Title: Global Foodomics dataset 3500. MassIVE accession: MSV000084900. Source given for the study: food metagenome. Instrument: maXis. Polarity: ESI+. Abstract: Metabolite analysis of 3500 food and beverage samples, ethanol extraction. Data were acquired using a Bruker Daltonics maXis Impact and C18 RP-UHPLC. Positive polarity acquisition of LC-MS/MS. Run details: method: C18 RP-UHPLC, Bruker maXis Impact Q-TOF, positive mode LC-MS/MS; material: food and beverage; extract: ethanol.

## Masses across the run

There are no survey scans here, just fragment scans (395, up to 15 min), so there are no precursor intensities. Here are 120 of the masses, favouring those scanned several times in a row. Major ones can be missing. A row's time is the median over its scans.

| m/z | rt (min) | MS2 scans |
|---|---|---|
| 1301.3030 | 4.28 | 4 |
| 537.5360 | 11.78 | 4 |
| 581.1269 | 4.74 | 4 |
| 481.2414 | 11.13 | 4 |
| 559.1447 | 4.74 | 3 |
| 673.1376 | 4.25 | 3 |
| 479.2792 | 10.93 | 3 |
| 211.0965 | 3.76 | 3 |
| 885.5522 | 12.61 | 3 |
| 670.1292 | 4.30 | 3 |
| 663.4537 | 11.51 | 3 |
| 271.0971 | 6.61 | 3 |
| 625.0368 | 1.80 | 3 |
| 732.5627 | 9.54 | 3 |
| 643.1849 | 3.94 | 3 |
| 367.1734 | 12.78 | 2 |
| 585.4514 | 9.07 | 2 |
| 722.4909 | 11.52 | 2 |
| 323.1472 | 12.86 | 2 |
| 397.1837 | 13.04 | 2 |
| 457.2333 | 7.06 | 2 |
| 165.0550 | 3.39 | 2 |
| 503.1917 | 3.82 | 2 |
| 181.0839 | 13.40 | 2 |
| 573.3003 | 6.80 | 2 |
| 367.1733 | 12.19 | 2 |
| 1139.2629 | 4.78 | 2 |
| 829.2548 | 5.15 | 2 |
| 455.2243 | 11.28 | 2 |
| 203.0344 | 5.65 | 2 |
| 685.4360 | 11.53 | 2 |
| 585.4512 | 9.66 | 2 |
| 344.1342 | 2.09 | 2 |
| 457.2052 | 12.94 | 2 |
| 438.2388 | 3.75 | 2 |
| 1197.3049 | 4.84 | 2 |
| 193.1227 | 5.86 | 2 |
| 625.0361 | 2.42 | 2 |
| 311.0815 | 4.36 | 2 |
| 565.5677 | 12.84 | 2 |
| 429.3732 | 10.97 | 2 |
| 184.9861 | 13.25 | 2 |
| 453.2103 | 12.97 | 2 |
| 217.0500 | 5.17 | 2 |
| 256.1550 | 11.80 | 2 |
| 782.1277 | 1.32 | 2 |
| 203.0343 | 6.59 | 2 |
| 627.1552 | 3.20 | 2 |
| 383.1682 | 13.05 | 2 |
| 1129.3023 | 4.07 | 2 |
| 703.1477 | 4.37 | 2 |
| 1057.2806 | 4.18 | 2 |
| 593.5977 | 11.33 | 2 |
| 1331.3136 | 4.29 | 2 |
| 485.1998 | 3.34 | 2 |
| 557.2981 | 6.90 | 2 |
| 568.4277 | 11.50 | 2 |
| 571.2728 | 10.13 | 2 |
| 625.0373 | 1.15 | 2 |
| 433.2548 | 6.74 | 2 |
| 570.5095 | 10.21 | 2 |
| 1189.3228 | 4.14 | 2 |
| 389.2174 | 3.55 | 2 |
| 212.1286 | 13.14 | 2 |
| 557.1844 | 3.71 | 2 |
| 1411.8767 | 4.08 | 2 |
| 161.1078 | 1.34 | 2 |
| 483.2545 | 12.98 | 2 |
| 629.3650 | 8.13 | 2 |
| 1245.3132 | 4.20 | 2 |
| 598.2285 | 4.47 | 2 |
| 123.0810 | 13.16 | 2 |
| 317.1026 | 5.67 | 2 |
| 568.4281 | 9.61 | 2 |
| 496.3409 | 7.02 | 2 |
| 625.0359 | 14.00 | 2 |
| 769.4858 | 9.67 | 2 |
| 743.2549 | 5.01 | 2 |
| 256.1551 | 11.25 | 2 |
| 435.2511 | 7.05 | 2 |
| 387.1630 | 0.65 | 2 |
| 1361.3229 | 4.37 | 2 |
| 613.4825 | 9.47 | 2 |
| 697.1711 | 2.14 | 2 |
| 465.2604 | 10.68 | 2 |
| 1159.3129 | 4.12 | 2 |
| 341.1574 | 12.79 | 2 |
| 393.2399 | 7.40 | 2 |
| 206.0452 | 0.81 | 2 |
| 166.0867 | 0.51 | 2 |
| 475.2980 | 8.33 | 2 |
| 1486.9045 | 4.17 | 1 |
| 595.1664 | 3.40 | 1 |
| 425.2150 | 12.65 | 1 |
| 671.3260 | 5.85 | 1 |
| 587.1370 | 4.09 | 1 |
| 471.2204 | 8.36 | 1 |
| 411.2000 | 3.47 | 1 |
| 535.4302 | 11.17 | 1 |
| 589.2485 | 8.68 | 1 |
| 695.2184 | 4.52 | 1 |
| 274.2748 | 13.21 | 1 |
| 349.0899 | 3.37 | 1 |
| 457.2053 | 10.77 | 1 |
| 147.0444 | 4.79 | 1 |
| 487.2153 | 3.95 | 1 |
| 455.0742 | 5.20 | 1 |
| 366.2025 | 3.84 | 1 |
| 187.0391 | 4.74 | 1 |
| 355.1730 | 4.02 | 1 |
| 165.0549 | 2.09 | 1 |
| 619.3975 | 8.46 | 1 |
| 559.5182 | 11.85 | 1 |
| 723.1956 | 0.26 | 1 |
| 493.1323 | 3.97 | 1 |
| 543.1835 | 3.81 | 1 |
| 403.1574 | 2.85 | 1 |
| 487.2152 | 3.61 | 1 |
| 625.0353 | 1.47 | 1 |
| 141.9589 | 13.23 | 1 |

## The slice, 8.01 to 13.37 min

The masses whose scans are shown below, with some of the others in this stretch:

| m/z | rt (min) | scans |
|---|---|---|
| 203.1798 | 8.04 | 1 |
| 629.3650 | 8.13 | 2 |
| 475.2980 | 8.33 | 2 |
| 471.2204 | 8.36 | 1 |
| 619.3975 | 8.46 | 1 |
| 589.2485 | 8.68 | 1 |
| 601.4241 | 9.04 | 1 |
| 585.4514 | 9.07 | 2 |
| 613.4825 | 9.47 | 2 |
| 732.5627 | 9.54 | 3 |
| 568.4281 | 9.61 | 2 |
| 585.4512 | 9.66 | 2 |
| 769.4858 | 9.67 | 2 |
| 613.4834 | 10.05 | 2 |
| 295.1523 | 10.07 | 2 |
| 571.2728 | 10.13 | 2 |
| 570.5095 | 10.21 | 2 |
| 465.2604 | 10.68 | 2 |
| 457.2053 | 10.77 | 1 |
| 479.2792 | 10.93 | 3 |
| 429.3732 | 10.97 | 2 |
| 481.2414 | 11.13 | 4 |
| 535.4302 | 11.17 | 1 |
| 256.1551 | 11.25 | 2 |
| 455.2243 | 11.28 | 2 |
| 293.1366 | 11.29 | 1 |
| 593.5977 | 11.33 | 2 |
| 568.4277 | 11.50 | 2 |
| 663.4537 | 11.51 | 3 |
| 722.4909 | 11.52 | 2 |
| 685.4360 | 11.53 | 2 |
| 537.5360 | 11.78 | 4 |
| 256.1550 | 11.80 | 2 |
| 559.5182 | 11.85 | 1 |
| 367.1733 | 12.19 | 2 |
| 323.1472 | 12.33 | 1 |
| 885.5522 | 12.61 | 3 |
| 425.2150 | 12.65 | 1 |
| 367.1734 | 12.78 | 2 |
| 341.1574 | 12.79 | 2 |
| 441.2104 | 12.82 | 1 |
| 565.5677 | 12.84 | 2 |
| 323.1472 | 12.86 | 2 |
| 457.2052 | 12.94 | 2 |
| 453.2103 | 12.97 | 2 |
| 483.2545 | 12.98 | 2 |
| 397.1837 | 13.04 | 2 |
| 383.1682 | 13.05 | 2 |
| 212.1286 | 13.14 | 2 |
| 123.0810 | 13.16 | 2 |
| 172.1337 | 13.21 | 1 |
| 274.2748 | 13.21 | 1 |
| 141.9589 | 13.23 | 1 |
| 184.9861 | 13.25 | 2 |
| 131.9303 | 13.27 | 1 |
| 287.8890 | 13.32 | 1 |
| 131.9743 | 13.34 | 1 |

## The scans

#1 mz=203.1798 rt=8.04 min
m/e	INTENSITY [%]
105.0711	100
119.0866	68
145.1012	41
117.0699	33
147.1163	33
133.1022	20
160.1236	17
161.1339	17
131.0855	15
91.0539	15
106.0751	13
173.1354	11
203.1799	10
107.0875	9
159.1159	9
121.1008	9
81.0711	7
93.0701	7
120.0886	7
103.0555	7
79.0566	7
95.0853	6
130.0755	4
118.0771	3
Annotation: Ion formula probably C15H23+. This spectrum alone may not be enough to confirm it. Estimated probability 0.71.
Fragment ions: 91.0539 = C7H7+ | 93.0701 = C7H9+ | 95.0853 = C7H11+ | 105.0711 = C8H9+ | 117.0699 = C9H9+ | 119.0866 = C9H11+ | 121.1008 = C9H13+ | 131.0855 = C10H11+ | 133.1022 = C10H13+ | 145.1012 = C11H13+ | 147.1163 = C11H15+ | 203.1799 = C15H23+ (precursor)

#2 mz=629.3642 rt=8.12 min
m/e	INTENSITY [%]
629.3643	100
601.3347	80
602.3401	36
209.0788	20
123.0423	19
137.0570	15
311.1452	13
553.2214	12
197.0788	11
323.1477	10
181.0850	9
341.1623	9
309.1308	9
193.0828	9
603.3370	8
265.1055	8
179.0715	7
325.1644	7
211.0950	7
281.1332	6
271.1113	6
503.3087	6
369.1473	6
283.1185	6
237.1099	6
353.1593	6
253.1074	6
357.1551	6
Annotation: Mass differences fit C2H4 to 601.3347. No confident formula. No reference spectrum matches.

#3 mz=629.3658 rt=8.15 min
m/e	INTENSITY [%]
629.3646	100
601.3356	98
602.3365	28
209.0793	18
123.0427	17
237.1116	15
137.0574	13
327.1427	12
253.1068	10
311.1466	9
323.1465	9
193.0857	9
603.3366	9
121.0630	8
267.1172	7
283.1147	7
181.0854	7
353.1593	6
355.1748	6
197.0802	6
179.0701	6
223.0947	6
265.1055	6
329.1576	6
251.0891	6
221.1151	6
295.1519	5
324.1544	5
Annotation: Mass differences fit C2H4 to 601.3356. No confident formula. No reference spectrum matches.

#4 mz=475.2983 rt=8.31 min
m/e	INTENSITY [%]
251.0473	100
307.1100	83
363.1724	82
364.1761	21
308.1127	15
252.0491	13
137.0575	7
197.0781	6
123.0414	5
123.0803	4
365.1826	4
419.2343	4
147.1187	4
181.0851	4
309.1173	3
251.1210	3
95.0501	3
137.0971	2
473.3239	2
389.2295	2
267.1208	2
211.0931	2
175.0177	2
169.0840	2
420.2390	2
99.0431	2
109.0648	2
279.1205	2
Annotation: C28H44O4P+; most likely C28H43O4P as [M+H]+. No structure assigned. Estimated probability 0.88. Class: Organic phosphoric acids and derivatives.
Fragment ions: 123.0803 = C8H11O+ | 251.0473 = C12H12O4P+ | 307.1100 = C16H20O4P+ | 363.1724 = C20H28O4P+

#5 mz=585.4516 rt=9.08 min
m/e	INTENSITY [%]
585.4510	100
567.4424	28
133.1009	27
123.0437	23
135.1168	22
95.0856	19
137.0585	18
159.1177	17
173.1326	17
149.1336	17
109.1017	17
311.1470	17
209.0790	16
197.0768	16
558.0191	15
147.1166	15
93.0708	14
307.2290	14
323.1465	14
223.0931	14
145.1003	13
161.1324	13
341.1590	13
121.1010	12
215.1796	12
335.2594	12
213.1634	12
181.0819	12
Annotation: Ion formula probably C37H61O5+. Estimated probability 0.71.
Fragment ions: 93.0708 = C7H9+ | 95.0856 = C7H11+ | 109.1017 = C8H13+ | 121.1010 = C9H13+ | 123.0437 = C7H7O2+ | 133.1009 = C10H13+ | 135.1168 = C10H15+ | 147.1166 = C11H15+ | 149.1336 = C11H17+ | 159.1177 = C12H15+ | 161.1324 = C12H17+ | 173.1326 = C13H17+ | 213.1634 = C16H21+ | 215.1796 = C16H23+ | 335.2594 = C21H35O3+ | 567.4424 = C37H59O4+ | 585.4510 = C37H61O5+ (precursor)

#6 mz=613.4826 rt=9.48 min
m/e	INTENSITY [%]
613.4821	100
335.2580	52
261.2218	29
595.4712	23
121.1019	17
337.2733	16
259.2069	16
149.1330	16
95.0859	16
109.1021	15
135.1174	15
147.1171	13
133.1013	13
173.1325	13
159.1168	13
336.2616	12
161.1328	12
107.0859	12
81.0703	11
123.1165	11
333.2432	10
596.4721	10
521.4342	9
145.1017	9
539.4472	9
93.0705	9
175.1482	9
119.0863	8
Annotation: The ion is C39H65O5+. Estimated probability 1.00. Class: Glycerolipids.
Fragment ions: 81.0703 = C6H9+ | 93.0705 = C7H9+ | 95.0859 = C7H11+ | 107.0859 = C8H11+ | 109.1021 = C8H13+ | 119.0863 = C9H11+ | 121.1019 = C9H13+ | 123.1165 = C9H15+ | 133.1013 = C10H13+ | 135.1174 = C10H15+ | 145.1017 = C11H13+ | 147.1171 = C11H15+ | 149.1330 = C11H17+ | 159.1168 = C12H15+ | 161.1328 = C12H17+ | 173.1325 = C13H17+ | 175.1482 = C13H19+ | 259.2069 = C18H27O+ | 261.2218 = C18H29O+ | 333.2432 = C21H33O3+ | 335.2580 = C21H35O3+ | 337.2733 = C21H37O3+ | 539.4472 = C36H59O3+ | 595.4712 = C39H63O4+ | 613.4821 = C39H65O5+ (precursor)

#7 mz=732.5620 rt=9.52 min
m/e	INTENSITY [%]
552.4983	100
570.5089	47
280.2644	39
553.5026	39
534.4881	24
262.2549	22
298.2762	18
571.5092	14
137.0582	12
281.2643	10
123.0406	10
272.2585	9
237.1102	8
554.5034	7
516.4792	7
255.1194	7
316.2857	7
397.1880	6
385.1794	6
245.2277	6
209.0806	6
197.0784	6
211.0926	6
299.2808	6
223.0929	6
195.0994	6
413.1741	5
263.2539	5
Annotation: C40H78NO10+; most likely C40H77NO10 as [M+H]+. No structure assigned. Estimated probability 0.93. Class: Sphingolipids.
Fragment ions: 209.0806 = C11H13O4+ | 245.2277 = C18H29+ | 272.2585 = C16H34NO2+ | 280.2644 = C18H34NO+ | 316.2857 = C18H38NO3+ | 397.1880 = C20H29O8+ | 534.4881 = C34H64NO3+ | 552.4983 = C34H66NO4+ | 570.5089 = C34H68NO5+

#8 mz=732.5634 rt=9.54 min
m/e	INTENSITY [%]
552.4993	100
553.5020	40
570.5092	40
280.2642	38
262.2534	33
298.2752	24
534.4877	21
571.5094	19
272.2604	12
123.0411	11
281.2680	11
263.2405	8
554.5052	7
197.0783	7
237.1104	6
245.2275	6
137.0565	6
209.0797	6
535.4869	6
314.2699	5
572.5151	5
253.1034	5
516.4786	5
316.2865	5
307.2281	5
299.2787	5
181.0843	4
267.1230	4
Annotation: C40H78NO10+; most likely C40H77NO10 as [M+H]+. No structure assigned. Estimated probability 0.97. Class: Sphingolipids.
Fragment ions: 245.2275 = C18H29+ | 262.2534 = C18H32N+ | 280.2642 = C18H34NO+ | 298.2752 = C18H36NO2+ | 307.2281 = C19H31O3+ | 314.2699 = C18H36NO3+ | 316.2865 = C18H38NO3+ | 534.4877 = C34H64NO3+ | 535.4869 = C38H63O+ | 552.4993 = C34H66NO4+ | 570.5092 = C34H68NO5+ | 571.5094 = C38H67O3+

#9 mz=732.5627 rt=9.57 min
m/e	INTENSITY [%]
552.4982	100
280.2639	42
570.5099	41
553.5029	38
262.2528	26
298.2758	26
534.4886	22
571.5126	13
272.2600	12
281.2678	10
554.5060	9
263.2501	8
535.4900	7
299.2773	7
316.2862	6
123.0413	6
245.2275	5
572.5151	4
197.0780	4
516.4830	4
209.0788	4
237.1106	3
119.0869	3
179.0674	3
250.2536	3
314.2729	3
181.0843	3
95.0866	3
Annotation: C40H78NO10+; most likely C40H77NO10 as [M+H]+. No structure assigned. Estimated probability 0.98. Class: Sphingolipids.
Fragment ions: 245.2275 = C18H29+ | 262.2528 = C18H32N+ | 272.2600 = C16H34NO2+ | 280.2639 = C18H34NO+ | 298.2758 = C18H36NO2+ | 316.2862 = C18H38NO3+ | 534.4886 = C34H64NO3+ | 552.4982 = C34H66NO4+ | 570.5099 = C34H68NO5+

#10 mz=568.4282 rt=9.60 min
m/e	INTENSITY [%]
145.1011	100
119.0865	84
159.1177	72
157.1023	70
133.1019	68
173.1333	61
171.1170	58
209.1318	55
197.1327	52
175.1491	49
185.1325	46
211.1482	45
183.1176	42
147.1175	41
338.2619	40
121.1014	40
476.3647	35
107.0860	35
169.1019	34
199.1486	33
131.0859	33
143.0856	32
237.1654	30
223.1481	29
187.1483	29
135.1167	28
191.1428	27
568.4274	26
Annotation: By mass alone: 173.1333 C13H17+, 171.1170 C13H15+, 169.1019 C13H13+, 159.1177 C12H15+, 147.1175 C11H15+, 145.1011 C11H13+, 143.0856 C11H11+, 135.1167 C10H15+, 133.1019 C10H13+, 131.0859 C10H11+, 121.1014 C9H13+, 107.0860 C8H11+. Formula candidates: C36H59NO2P+ 0.10. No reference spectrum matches.

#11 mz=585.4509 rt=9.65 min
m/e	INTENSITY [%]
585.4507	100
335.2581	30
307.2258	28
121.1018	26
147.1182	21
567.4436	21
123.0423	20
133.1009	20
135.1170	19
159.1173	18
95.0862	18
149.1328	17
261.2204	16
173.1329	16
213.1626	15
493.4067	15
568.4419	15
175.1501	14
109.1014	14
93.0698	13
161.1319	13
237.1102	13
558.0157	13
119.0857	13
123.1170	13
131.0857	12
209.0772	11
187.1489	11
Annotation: Ion formula probably C37H61O5+.
Fragment ions: 93.0698 = C7H9+ | 95.0862 = C7H11+ | 109.1014 = C8H13+ | 119.0857 = C9H11+ | 121.1018 = C9H13+ | 123.1170 = C9H15+ | 131.0857 = C10H11+ | 133.1009 = C10H13+ | 135.1170 = C10H15+ | 149.1328 = C11H17+ | 159.1173 = C12H15+ | 161.1319 = C12H17+ | 173.1329 = C13H17+ | 187.1489 = C14H19+ | 335.2581 = C21H35O3+ | 493.4067 = C34H53O2+ | 567.4436 = C37H59O4+ | 585.4507 = C37H61O5+ (precursor)

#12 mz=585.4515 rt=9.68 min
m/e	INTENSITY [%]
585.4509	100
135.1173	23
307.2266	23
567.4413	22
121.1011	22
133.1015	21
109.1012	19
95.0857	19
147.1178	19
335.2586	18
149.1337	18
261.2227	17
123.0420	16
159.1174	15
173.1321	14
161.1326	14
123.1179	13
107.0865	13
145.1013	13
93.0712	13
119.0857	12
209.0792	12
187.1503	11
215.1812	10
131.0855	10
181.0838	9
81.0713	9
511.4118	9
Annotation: Ion formula probably C37H61O5+.
Fragment ions: 95.0857 = C7H11+ | 107.0865 = C8H11+ | 109.1012 = C8H13+ | 119.0857 = C9H11+ | 121.1011 = C9H13+ | 123.1179 = C9H15+ | 131.0855 = C10H11+ | 133.1015 = C10H13+ | 135.1173 = C10H15+ | 145.1013 = C11H13+ | 147.1178 = C11H15+ | 149.1337 = C11H17+ | 159.1174 = C12H15+ | 161.1326 = C12H17+ | 173.1321 = C13H17+ | 261.2227 = C18H29O+ | 307.2266 = C19H31O3+ | 335.2586 = C21H35O3+ | 567.4413 = C37H59O4+ | 585.4509 = C37H61O5+ (precursor)

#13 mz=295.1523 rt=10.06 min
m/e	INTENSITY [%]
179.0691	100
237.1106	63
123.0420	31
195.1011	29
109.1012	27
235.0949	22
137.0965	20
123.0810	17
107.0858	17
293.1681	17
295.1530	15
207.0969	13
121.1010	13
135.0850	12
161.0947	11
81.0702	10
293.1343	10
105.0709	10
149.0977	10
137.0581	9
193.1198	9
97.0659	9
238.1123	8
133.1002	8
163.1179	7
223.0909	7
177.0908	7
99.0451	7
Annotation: Ion formula probably C12H19N6O3+. This spectrum alone may not be enough to confirm it. Estimated probability 0.69.
Fragment ions: 81.0702 = C6H9+ | 97.0659 = C6H9O+ | 99.0451 = C5H7O2+ | 105.0709 = C8H9+ | 107.0858 = C8H11+ | 109.1012 = C8H13+ | 123.0810 = C8H11O+ | 161.0947 = C9H11N3+• | 179.0691 = C8H9N3O2+• | 193.1198 = C8H13N6+ | 235.0949 = C9H11N6O2+ | 237.1106 = C9H13N6O2+ | 295.1530 = C12H19N6O3+ (precursor)
Ranked candidates for C12H18N6O3 [M+H]+: Puromycin aminonucleoside, CN(C)c1ncnc2c1ncn2C1OC(CO)C(N)C1O 0.52 | CN(C)c1ncnc2c1ncn2C1OC(CO)C(O)C1N 0.03 | none of these 0.45

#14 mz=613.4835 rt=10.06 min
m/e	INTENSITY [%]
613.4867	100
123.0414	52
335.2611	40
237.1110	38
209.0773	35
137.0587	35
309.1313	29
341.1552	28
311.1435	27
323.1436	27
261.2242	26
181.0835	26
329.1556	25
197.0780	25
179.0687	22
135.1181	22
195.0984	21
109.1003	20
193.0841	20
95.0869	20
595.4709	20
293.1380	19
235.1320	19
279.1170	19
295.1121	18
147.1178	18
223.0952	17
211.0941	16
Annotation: The ion is C39H65O5+. This scan alone may not settle the call.

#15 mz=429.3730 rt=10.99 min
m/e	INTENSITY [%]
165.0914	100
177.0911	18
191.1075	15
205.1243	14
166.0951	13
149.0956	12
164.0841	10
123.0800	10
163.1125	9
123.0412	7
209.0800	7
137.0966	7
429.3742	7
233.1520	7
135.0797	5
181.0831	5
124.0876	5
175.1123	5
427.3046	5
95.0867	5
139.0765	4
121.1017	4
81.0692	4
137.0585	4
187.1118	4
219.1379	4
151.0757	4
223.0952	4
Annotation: The ion is C29H49O2+. Estimated probability 0.99.
Fragment ions: 121.1017 = C9H13+ | 123.0800 = C8H11O+ | 137.0966 = C9H13O+ | 139.0765 = C8H11O2+ | 149.0956 = C10H13O+ | 163.1125 = C11H15O+ | 164.0841 = C10H12O2+• | 165.0914 = C10H13O2+ | 175.1123 = C12H15O+ | 177.0911 = C11H13O2+ | 191.1075 = C12H15O2+ | 429.3742 = C29H49O2+ (precursor)

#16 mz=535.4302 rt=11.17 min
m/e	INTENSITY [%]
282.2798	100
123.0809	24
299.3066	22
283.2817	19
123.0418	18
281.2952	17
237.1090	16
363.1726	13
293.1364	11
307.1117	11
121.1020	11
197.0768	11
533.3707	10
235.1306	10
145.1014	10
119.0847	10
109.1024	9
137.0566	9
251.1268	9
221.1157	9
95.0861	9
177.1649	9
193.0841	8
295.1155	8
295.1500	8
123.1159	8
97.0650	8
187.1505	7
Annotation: By mass alone: 145.1014 C11H13+, 123.0809 C8H11O+, 121.1020 C9H13+, 97.0650 C6H9O+, 95.0861 C7H11+. No confident formula. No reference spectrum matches.

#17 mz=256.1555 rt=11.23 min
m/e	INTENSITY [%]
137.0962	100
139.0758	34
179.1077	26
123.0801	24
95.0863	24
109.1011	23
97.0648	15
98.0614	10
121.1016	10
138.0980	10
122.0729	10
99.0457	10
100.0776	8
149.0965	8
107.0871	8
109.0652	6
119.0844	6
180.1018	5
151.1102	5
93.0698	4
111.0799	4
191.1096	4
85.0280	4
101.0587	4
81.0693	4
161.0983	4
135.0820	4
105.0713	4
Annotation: The ion is C13H22NO4+. Estimated probability 0.97.
Fragment ions: 85.0280 = C4H5O2+ | 93.0698 = C7H9+ | 95.0863 = C7H11+ | 97.0648 = C6H9O+ | 109.0652 = C7H9O+ | 109.1011 = C8H13+ | 111.0799 = C7H11O+ | 121.1016 = C9H13+ | 123.0801 = C8H11O+ | 137.0962 = C9H13O+ | 139.0758 = C8H11O2+ | 149.0965 = C10H13O+ | 179.1077 = C11H15O2+ | 180.1018 = C10H14NO2+

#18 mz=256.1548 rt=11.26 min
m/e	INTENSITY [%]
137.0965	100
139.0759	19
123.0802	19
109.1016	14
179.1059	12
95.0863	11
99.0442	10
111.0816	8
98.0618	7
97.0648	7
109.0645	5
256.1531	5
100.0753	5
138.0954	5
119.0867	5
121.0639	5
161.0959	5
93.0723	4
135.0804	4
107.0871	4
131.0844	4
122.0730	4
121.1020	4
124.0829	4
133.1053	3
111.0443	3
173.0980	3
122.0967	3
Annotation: The ion is C13H22NO4+. Estimated probability 0.97.
Fragment ions: 95.0863 = C7H11+ | 97.0648 = C6H9O+ | 99.0442 = C5H7O2+ | 100.0753 = C5H10NO+ | 109.0645 = C7H9O+ | 109.1016 = C8H13+ | 111.0816 = C7H11O+ | 119.0867 = C9H11+ | 123.0802 = C8H11O+ | 135.0804 = C9H11O+ | 137.0965 = C9H13O+ | 139.0759 = C8H11O2+ | 161.0959 = C11H13O+ | 256.1531 = C13H22NO4+ (precursor)

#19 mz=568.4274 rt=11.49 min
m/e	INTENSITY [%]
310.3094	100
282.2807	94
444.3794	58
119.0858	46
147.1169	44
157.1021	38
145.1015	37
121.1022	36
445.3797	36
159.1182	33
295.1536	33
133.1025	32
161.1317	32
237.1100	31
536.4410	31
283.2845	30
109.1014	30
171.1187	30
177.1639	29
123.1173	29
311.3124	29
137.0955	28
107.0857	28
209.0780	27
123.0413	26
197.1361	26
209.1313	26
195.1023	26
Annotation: By mass alone: 157.1021 C12H13+, 147.1169 C11H15+, 145.1015 C11H13+, 123.1173 C9H15+, 119.0858 C9H11+, 109.1014 C8H13+, 107.0857 C8H11+. No confident formula. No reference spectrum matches.

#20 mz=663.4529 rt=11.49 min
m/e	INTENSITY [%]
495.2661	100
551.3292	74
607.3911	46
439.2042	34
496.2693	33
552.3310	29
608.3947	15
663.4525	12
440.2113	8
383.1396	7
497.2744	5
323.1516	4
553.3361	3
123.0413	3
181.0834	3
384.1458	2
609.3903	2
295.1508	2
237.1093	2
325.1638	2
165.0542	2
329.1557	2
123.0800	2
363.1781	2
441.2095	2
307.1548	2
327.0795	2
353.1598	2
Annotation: Neutral formula C42H63O4P ([M+H]+); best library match Tris(2,4-di-tert-butylphenyl)phosphate, SMILES CC(C)(C)c1ccc(OP(=O)(Oc2ccc(C(C)(C)C)cc2C(C)(C)C)Oc2ccc(C(C)(C)C)cc2C(C)(C)C)c(C(C)(C)C)c1. (Organic acids and derivatives > Organic phosphoric acids and derivatives).
Fragment ions: 327.0795 = C18H16O4P+ | 439.2042 = C26H32O4P+ | 495.2661 = C30H40O4P+ | 551.3292 = C34H48O4P+ | 607.3911 = C38H56O4P+ | 663.4525 = C42H64O4P+ (precursor)

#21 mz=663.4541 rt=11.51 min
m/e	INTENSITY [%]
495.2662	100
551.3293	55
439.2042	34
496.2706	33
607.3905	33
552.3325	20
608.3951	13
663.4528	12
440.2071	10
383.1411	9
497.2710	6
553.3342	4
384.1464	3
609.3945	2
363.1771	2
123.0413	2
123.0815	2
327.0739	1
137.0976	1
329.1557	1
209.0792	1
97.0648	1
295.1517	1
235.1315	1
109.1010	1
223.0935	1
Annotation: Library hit: Tris(2,4-di-tert-butylphenyl)phosphate; C42H63O4P; [M+H]+; CC(C)(C)c1ccc(OP(=O)(Oc2ccc(C(C)(C)C)cc2C(C)(C)C)Oc2ccc(C(C)(C)C)cc2C(C)(C)C)c(C(C)(C)C)c1. (Organic acids and derivatives / Organic phosphoric acids and derivatives).
Fragment ions: 383.1411 = C22H24O4P+ | 439.2042 = C26H32O4P+ | 495.2662 = C30H40O4P+ | 551.3293 = C34H48O4P+ | 607.3905 = C38H56O4P+ | 663.4528 = C42H64O4P+ (precursor)

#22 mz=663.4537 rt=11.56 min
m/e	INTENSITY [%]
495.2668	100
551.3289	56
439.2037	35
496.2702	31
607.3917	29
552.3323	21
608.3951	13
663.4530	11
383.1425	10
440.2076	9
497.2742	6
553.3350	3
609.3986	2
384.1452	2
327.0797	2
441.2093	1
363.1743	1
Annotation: Level 2: Tris(2,4-di-tert-butylphenyl)phosphate | C42H63O4P | [M+H]+ | c1(OP(=O)(Oc2ccc(C(C)(C)C)cc2C(C)(C)C)Oc2ccc(C(C)(C)C)cc2C(C)(C)C)ccc(C(C)(C)C)cc1C(C)(C)C. Belongs to Organic acids and derivatives > Organic phosphoric acids and derivatives.
Fragment ions: 327.0797 = C18H16O4P+ | 383.1425 = C22H24O4P+ | 439.2037 = C26H32O4P+ | 495.2668 = C30H40O4P+ | 551.3289 = C34H48O4P+ | 607.3917 = C38H56O4P+ | 663.4530 = C42H64O4P+ (precursor)

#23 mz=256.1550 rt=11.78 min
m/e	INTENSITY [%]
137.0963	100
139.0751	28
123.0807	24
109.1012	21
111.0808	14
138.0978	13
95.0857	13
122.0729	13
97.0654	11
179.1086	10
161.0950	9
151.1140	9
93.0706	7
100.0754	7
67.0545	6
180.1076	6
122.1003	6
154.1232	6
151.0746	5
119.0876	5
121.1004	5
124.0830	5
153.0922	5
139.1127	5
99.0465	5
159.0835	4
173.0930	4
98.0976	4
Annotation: The ion is C13H22NO4+. Estimated probability 0.97.
Fragment ions: 67.0545 = C5H7+ | 93.0706 = C7H9+ | 95.0857 = C7H11+ | 97.0654 = C6H9O+ | 98.0976 = C6H12N+ | 100.0754 = C5H10NO+ | 109.1012 = C8H13+ | 111.0808 = C7H11O+ | 122.0729 = C8H10O+• | 123.0807 = C8H11O+ | 137.0963 = C9H13O+ | 139.0751 = C8H11O2+ | 139.1127 = C9H15O+ | 153.0922 = C9H13O2+ | 154.1232 = C9H16NO+

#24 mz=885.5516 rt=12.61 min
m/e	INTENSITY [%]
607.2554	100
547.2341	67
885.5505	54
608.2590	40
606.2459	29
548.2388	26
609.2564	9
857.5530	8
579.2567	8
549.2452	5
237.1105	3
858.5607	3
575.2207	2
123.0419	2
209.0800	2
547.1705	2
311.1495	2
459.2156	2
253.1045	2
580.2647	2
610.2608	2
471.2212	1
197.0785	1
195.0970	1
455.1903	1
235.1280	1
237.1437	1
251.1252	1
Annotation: C55H73N4O6+; most likely C55H72N4O6 as [M+H]+. No structure assigned. Estimated probability 0.89. Class: Tetrapyrroles and derivatives.
Fragment ions: 547.2341 = C33H31N4O4+ | 607.2554 = C35H35N4O6+ | 885.5505 = C55H73N4O6+ (precursor)

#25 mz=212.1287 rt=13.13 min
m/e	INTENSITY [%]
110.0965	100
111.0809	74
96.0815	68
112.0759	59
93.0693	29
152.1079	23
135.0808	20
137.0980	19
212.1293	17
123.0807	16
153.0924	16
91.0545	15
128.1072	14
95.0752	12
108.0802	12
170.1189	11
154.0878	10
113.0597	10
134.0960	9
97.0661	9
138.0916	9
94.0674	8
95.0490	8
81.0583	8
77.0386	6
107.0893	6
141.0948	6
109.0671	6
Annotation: The ion is C11H18NO3+. Estimated probability 0.99.
Fragment ions: 77.0386 = C6H5+ | 91.0545 = C7H7+ | 93.0693 = C7H9+ | 95.0490 = C6H7O+ | 96.0815 = C6H10N+ | 108.0802 = C7H10N+ | 110.0965 = C7H12N+ | 111.0809 = C7H11O+ | 112.0759 = C6H10NO+ | 113.0597 = C6H9O2+ | 123.0807 = C8H11O+ | 128.1072 = C7H14NO+ | 134.0960 = C9H12N+ | 135.0808 = C9H11O+ | 138.0916 = C8H12NO+ | 152.1079 = C9H14NO+ | 170.1189 = C9H16NO2+ | 212.1293 = C11H18NO3+ (precursor)

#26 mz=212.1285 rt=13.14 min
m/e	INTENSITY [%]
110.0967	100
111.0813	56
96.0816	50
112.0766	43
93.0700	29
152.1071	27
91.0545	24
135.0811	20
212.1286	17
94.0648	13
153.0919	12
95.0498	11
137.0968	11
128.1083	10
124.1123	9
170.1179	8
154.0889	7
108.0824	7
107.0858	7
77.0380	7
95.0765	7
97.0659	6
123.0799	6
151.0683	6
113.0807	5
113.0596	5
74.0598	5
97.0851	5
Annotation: The ion is C11H18NO3+. Estimated probability 0.99.
Fragment ions: 74.0598 = C3H8NO+ | 77.0380 = C6H5+ | 91.0545 = C7H7+ | 93.0700 = C7H9+ | 94.0648 = C6H8N+ | 95.0498 = C6H7O+ | 96.0816 = C6H10N+ | 97.0659 = C6H9O+ | 107.0858 = C8H11+ | 110.0967 = C7H12N+ | 111.0813 = C7H11O+ | 112.0766 = C6H10NO+ | 113.0596 = C6H9O2+ | 123.0799 = C8H11O+ | 124.1123 = C8H14N+ | 135.0811 = C9H11O+ | 137.0968 = C9H13O+ | 152.1071 = C9H14NO+ | 153.0919 = C9H13O2+ | 170.1179 = C9H16NO2+ | 212.1286 = C11H18NO3+ (precursor)

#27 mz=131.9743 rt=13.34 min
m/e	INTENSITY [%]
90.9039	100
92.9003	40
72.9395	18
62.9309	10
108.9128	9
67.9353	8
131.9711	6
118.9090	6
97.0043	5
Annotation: Likely inorganic or metal-containing ion. Estimated probability 0.65.

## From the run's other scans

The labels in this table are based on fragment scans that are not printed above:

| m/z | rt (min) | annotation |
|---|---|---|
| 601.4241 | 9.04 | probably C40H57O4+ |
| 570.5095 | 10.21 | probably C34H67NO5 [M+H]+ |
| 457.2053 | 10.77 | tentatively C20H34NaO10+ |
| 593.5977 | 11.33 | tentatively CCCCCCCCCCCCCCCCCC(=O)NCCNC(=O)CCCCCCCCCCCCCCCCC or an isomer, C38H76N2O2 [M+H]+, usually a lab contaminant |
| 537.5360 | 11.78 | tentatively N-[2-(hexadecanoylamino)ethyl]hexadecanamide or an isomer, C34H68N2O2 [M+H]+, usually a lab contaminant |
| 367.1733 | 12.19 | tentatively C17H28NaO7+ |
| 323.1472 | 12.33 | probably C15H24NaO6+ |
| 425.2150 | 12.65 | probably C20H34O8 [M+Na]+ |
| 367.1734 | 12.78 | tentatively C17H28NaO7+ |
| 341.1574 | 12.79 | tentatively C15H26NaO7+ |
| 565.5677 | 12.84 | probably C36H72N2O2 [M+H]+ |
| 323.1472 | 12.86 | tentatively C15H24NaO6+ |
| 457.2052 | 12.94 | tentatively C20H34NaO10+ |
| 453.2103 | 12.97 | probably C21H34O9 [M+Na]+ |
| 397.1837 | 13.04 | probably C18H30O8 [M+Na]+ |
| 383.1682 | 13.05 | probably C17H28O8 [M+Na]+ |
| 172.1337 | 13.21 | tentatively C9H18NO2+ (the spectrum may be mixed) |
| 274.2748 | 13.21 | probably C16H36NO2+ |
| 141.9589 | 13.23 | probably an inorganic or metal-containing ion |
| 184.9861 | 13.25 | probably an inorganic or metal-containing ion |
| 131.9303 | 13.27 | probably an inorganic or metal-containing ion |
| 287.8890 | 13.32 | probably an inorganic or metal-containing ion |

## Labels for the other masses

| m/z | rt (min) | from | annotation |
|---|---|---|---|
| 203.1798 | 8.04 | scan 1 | tentatively C15H23+ |
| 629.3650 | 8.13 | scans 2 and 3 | unassigned |
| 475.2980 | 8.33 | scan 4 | probably C28H43O4P [M+H]+ |
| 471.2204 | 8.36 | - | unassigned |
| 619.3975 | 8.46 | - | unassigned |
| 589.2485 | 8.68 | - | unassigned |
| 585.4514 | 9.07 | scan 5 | tentatively C37H61O5+ |
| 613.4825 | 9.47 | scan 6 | C39H65O5+ |
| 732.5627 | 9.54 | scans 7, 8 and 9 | probably C40H77NO10 [M+H]+ |
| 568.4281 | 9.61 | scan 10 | unassigned |
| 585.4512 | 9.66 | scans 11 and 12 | tentatively C37H61O5+ |
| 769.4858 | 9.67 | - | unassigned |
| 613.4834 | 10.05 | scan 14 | probably C39H65O5+ |
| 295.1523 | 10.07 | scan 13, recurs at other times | tentatively C12H19N6O3+ (perhaps background, or a peak's tail) |
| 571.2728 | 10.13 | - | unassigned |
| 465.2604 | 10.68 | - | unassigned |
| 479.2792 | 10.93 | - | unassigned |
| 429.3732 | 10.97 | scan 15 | C29H49O2+ |
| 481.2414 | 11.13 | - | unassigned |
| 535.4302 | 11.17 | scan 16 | unassigned |
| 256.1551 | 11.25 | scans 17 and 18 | C13H22NO4+ |
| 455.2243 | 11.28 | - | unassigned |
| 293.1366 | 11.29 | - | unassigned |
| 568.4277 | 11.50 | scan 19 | unassigned |
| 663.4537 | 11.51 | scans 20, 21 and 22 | putatively Tris(2,4-di-tert-butylphenyl)phosphate, C42H63O4P [M+H]+, usually a lab contaminant |
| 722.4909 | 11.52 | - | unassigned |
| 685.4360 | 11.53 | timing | probably [M+Na]+ of the molecule that gives 663.4537 (putatively Tris(2,4-di-tert-butylphenyl)phosphate), usually a lab contaminant |
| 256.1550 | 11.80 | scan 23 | C13H22NO4+ |
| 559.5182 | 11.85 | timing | probably [M+Na]+ of the molecule that gives 537.5360 (tentatively N-[2-(hexadecanoylamino)ethyl]hexadecanamide or an isomer), usually a lab contaminant |
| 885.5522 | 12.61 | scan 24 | probably C55H72N4O6 [M+H]+ |
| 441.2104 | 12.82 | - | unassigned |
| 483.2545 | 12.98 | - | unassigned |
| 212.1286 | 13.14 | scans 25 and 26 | C11H18NO3+ |
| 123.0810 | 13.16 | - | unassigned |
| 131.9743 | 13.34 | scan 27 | probably an inorganic or metal-containing ion |

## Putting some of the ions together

- At 11.51 min, 2 masses probably come from one molecule, putatively Tris(2,4-di-tert-butylphenyl)phosphate (C42H63O4P), usually a lab contaminant: 663.4537 [M+H]+ and 685.4360 [M+Na]+.
- At 11.78 min, 2 masses probably come from one molecule, tentatively N-[2-(hexadecanoylamino)ethyl]hexadecanamide or an isomer (C34H68N2O2), usually a lab contaminant: 537.5360 [M+H]+ and 559.5182 [M+Na]+.